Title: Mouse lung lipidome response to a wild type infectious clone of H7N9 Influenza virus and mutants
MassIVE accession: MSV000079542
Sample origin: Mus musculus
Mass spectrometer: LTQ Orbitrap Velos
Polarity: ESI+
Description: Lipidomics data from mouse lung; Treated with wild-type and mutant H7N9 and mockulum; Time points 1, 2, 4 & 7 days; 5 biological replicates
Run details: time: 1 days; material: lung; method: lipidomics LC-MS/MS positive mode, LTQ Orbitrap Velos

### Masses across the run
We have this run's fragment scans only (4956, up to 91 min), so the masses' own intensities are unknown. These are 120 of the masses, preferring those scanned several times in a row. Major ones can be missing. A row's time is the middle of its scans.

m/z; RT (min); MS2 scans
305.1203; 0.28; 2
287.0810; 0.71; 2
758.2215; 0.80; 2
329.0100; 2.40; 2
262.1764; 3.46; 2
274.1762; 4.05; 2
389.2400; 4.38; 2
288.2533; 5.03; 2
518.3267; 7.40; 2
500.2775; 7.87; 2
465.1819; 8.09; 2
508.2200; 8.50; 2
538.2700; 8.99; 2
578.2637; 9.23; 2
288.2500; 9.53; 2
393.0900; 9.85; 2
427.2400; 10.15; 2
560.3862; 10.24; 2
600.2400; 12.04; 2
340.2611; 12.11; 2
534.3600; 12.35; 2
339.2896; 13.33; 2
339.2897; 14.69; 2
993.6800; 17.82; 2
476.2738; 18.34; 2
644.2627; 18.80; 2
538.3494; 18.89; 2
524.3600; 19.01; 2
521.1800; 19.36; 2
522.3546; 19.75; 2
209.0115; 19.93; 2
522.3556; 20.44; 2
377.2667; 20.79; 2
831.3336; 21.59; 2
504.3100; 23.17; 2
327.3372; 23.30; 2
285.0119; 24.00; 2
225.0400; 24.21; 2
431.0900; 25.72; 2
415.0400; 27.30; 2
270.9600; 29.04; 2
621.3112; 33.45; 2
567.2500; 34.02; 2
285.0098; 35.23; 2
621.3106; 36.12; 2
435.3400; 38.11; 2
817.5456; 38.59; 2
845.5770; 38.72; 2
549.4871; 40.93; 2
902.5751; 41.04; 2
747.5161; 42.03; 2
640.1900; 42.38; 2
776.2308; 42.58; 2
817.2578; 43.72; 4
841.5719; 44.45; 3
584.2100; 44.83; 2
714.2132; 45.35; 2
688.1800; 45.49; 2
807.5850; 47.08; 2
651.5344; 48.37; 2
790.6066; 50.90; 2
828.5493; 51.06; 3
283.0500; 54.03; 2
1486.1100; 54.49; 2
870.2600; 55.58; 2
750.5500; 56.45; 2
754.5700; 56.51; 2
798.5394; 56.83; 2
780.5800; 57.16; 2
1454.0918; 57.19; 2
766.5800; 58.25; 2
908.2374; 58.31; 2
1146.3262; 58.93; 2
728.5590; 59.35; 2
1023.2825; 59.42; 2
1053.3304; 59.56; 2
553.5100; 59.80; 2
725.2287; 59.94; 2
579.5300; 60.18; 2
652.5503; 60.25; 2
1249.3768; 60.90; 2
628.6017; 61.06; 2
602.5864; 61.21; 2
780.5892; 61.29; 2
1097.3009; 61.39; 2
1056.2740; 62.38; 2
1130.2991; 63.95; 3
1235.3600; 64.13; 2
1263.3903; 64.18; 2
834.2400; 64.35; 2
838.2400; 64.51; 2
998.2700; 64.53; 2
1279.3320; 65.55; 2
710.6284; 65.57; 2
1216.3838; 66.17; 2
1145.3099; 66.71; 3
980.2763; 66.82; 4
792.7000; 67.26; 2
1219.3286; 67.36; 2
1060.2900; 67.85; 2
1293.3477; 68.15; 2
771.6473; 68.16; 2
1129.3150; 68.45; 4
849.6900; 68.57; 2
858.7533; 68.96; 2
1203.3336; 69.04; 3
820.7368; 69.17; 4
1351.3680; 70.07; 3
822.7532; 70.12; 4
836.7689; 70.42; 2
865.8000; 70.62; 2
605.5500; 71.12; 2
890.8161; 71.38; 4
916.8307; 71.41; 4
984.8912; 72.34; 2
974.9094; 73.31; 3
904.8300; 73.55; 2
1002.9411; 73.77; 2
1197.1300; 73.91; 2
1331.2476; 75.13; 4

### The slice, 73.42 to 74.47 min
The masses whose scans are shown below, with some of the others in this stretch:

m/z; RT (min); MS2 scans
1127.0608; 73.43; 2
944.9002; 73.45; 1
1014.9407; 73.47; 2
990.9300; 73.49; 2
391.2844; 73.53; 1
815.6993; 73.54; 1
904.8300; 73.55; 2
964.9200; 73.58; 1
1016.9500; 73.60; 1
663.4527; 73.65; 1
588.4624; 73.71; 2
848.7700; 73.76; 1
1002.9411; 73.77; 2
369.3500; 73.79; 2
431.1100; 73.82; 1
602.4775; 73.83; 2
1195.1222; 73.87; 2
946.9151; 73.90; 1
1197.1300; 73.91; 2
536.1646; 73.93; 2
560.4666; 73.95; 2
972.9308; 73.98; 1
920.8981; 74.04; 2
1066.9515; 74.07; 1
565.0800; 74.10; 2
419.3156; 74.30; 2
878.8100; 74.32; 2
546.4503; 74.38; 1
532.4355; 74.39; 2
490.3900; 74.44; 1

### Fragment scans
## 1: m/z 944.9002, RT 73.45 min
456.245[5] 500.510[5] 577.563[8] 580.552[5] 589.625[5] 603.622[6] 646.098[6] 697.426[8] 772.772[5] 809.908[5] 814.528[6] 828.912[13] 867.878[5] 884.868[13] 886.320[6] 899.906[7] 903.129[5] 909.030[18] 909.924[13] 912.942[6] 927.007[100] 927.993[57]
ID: Ion formula probably C61H118NO5+. This scan alone may not settle the call.

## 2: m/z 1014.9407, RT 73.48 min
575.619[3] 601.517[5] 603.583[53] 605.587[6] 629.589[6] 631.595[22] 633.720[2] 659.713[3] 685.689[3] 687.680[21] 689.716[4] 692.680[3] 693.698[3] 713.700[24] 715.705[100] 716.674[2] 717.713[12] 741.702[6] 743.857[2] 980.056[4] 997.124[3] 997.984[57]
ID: Ion formula probably C65H124NO6+. This scan alone may not settle the call.

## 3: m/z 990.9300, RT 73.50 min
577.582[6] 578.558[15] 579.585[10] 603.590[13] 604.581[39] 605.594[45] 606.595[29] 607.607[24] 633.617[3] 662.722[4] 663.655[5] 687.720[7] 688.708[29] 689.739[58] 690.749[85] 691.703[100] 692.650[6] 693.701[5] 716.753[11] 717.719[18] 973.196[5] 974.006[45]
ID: Ion formula probably C63H122NO6+. What was isolated is the M+2 isotope of that ion.

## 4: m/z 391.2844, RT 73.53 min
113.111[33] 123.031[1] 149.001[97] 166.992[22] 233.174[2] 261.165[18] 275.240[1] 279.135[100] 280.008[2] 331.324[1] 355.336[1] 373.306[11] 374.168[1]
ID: Ion formula probably C24H39O4+. This scan alone may not settle the call. Some main peaks are unassigned, so the spectrum may be mixed.

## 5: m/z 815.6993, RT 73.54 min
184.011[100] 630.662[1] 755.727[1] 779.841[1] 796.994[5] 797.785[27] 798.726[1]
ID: Ion formula probably C47H96N2O6P+.

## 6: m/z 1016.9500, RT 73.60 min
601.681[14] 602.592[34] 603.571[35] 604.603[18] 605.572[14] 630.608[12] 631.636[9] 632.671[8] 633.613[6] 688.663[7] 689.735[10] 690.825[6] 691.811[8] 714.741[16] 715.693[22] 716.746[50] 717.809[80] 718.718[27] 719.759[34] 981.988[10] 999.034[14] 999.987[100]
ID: Ion formula probably C65H124NO6+. What was isolated is the M+2 isotope of that ion.

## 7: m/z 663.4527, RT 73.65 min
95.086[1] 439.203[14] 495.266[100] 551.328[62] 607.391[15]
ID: Losses from the precursor: C4H8 to 607.391. [M+H]+ of C42H63O4P, probably Tris(2,4-di-tert-butylphenyl)phosphate, CC(C)(C)c1ccc(OP(=O)(Oc2ccc(C(C)(C)C)cc2C(C)(C)C)Oc2ccc(C(C)(C)C)cc2C(C)(C)C)c(C(C)(C)C)c1. Confidence 0.80. Likely class: Organic phosphoric acids and derivatives.
Chance of each structure for C42H63O4P [M+H]+:
- Tris(2,4-di-tert-butylphenyl)phosphate, CC(C)(C)c1ccc(OP(=O)(Oc2ccc(C(C)(C)C)cc2C(C)(C)C)Oc2ccc(C(C)(C)C)cc2C(C)(C)C)c(C(C)(C)C)c1 0.80
- tris(3,5-ditert-butylphenyl) phosphate, CC(C)(C)c1cc(OP(=O)(Oc2cc(C(C)(C)C)cc(C(C)(C)C)c2)Oc2cc(C(C)(C)C)cc(C(C)(C)C)c2)cc(C(C)(C)C)c1 0.04
- other 0.16

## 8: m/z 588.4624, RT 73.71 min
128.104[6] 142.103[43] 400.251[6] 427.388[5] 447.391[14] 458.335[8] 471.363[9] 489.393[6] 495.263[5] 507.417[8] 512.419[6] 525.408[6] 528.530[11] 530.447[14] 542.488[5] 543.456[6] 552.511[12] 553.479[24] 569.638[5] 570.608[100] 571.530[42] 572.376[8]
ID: Ion formula probably C36H62NO5+. This scan alone may not settle the call. Some main peaks are unassigned, so the spectrum may be mixed.

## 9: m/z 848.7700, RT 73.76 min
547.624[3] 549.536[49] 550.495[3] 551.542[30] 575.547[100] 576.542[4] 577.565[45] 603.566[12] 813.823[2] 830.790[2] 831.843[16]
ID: Ion formula probably C53H102NO6+. This scan alone may not settle the call.

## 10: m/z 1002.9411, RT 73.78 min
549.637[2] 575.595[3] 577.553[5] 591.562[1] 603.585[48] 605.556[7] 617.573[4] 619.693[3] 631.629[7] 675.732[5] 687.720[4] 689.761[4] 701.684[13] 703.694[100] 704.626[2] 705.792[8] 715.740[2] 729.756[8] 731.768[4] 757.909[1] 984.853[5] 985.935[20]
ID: Ion formula probably C64H124NO6+. Confidence 0.86. Likely class: Glycerolipids.

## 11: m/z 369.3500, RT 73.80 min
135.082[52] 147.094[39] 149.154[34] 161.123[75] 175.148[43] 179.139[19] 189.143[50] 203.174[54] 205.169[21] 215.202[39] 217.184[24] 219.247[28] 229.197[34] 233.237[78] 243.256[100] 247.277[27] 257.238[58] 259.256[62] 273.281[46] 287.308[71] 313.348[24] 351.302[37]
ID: Composition C27H45+; not identified further. This scan alone may not settle the call. Some main peaks are unassigned, so the spectrum may be mixed.

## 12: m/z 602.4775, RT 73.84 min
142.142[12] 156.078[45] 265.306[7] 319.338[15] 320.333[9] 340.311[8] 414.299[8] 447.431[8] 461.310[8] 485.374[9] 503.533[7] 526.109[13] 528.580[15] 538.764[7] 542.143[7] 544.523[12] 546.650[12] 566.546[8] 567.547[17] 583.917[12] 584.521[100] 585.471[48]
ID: Ion formula probably C37H64NO5+. This scan alone may not settle the call.

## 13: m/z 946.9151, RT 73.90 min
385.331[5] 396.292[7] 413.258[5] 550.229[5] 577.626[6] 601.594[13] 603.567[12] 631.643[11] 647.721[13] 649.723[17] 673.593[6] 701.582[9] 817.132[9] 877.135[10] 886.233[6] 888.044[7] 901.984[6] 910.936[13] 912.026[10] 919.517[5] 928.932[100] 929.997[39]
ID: Ion formula probably C61H120NO5+. This scan alone may not settle the call.

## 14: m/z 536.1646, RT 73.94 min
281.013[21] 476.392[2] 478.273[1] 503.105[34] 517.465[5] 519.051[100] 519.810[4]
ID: Likely siloxane background ion. This scan alone may not settle the call. Confidence 0.93.

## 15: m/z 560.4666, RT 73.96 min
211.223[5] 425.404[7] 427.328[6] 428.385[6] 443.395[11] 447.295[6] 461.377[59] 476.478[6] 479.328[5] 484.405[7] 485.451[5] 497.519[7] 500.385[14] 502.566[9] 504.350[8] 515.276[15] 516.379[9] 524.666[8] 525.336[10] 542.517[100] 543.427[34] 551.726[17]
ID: Composition C35H62NO4+; not identified further. This scan alone may not settle the call.

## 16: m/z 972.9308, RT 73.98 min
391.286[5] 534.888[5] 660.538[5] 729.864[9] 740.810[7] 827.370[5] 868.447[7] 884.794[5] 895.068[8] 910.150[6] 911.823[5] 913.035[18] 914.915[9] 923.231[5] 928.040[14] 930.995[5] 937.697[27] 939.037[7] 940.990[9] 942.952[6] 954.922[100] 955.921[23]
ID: Losses from the precursor: H2O to 954.922. Likely formula C63H121NO5 ([M+H]+, ion C63H122NO5+). Confidence 0.76. Likely class: Fatty Acyls.
Chance of each structure for C63H121NO5 [M+H]+:
- CCCCCCCCC=CCCCCCCCCCCCC(=O)OCCCCCCCCCCCCCCCCCCCCCC(=O)NC(CO)C(O)C=CCCCCCCCCCCCCCC 0.09
- CCCCCCCCC=CCCCCCCCCCCCC(=O)OCCCCCCCCCCCCCCCCCCCCCCCCCC(=O)NC(CO)C(O)C=CCCCCCCCCCC 0.07
- CCCCCCCCC=CCCCCCCCCCCCC(=O)OCCCCCCCCCCCCCCCCCCCCCCCCC(=O)NC(CO)C(O)C=CCCCCCCCCCCC 0.06
- CCCCC=CCCCCCCCC(=O)OCCCCCCCCCCCCCCCCCCCCCCCCCCCCCCCCCCC(=O)NC(CO)C(O)C=CCCCCCCCCC 0.06
- CCCCCC=CCCCCCCCC(=O)OCCCCCCCCCCCCCCCCCCCCCCCCCCCCCCCCC(=O)NC(CO)C(O)C=CCCCCCCCCCC 0.04
- other 0.68

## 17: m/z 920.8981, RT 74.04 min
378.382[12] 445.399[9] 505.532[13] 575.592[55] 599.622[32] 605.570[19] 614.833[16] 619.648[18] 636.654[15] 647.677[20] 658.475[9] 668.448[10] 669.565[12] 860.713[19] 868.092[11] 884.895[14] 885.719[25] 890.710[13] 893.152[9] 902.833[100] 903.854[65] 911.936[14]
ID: Ion formula probably C59H118NO5+. This scan alone may not settle the call.

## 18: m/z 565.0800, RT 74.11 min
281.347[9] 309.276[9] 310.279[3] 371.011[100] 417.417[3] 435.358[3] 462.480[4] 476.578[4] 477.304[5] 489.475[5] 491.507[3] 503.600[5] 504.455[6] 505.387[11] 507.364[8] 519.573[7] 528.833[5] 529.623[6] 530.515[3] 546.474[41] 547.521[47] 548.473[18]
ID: Ion formula probably C16H27N2O16P2+. This scan alone may not settle the call.

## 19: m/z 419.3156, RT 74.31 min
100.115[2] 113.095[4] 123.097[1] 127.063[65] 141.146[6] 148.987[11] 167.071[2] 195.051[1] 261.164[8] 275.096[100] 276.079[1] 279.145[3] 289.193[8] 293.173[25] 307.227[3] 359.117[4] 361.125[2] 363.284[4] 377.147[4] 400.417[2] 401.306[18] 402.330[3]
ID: Losses from the precursor: H2O to 401.306. Composition C26H43O4+; not identified further. This scan alone may not settle the call. Some main peaks are unassigned, so the spectrum may be mixed.

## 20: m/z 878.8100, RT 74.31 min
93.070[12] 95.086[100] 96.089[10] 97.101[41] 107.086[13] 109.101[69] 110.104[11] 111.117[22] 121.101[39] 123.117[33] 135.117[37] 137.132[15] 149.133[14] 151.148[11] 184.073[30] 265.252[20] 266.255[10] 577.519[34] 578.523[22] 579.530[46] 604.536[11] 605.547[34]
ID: Ion formula probably C55H106NO6+.

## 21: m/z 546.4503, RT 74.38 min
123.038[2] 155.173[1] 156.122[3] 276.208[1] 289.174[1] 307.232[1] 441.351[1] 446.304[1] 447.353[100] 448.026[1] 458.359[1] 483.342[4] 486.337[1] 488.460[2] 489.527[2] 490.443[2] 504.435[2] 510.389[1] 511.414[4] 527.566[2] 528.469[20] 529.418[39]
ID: Ion formula probably C34H60NO4+. This scan alone may not settle the call.

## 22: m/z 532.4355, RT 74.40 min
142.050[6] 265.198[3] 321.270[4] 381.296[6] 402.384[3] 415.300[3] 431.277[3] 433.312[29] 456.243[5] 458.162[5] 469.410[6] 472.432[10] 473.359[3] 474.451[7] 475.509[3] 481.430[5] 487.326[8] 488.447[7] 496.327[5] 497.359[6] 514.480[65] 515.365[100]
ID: Ion formula probably C33H58NO4+. This scan alone may not settle the call. Some main peaks are unassigned, so the spectrum may be mixed.

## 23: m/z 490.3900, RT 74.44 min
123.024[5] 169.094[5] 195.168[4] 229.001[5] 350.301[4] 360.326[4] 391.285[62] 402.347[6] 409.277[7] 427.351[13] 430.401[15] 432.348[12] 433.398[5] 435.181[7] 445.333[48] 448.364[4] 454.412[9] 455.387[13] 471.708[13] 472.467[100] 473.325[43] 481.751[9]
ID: Losses from the precursor: C2H7N to 445.333. Ion formula probably C30H52NO4+.

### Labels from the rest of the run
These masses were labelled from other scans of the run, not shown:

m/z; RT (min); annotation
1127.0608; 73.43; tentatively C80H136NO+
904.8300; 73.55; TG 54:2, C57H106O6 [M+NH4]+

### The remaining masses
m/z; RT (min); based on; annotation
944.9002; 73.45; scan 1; tentatively C61H118NO5+
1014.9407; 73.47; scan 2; tentatively C65H124NO6+
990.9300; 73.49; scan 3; perhaps an isotope peak of C63H122NO6+
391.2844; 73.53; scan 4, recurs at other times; tentatively C24H39O4+ (the spectrum may be mixed) (perhaps background, or a peak's tail)
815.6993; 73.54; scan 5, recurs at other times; tentatively C47H96N2O6P+ (perhaps background, or a peak's tail)
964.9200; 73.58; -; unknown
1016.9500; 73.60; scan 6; perhaps an isotope peak of C65H124NO6+
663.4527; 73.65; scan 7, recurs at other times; likely Tris(2,4-di-tert-butylphenyl)phosphate, C42H63O4P [M+H]+, usually a lab contaminant (perhaps background, or a peak's tail)
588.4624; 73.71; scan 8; tentatively C36H62NO5+ (the spectrum may be mixed)
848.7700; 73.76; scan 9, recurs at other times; tentatively C53H102NO6+ (perhaps background, or a peak's tail)
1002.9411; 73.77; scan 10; tentatively C64H124NO6+
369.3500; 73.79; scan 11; probably C27H45+ (the spectrum may be mixed)
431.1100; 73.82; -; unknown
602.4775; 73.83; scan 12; tentatively C37H64NO5+
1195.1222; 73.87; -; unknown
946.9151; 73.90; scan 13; tentatively C61H120NO5+
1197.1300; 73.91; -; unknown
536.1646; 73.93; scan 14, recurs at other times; probably a siloxane background ion (perhaps background, or a peak's tail)
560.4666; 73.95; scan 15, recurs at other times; probably C35H62NO4+ (perhaps background, or a peak's tail)
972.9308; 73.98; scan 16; probably C63H121NO5 [M+H]+
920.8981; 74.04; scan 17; tentatively C59H118NO5+
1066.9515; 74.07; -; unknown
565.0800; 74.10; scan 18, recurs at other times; tentatively C16H27N2O16P2+ (perhaps background, or a peak's tail)
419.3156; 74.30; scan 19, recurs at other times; probably C26H43O4+ (the spectrum may be mixed) (perhaps background, or a peak's tail)
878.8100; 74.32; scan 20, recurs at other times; perhaps an isotope peak of C55H106NO6+ (perhaps background, or a peak's tail)
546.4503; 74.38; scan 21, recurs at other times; tentatively C34H60NO4+ (perhaps background, or a peak's tail)
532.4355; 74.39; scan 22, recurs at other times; tentatively C33H58NO4+ (the spectrum may be mixed) (perhaps background, or a peak's tail)
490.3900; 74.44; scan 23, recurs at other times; tentatively C30H52NO4+ (perhaps background, or a peak's tail)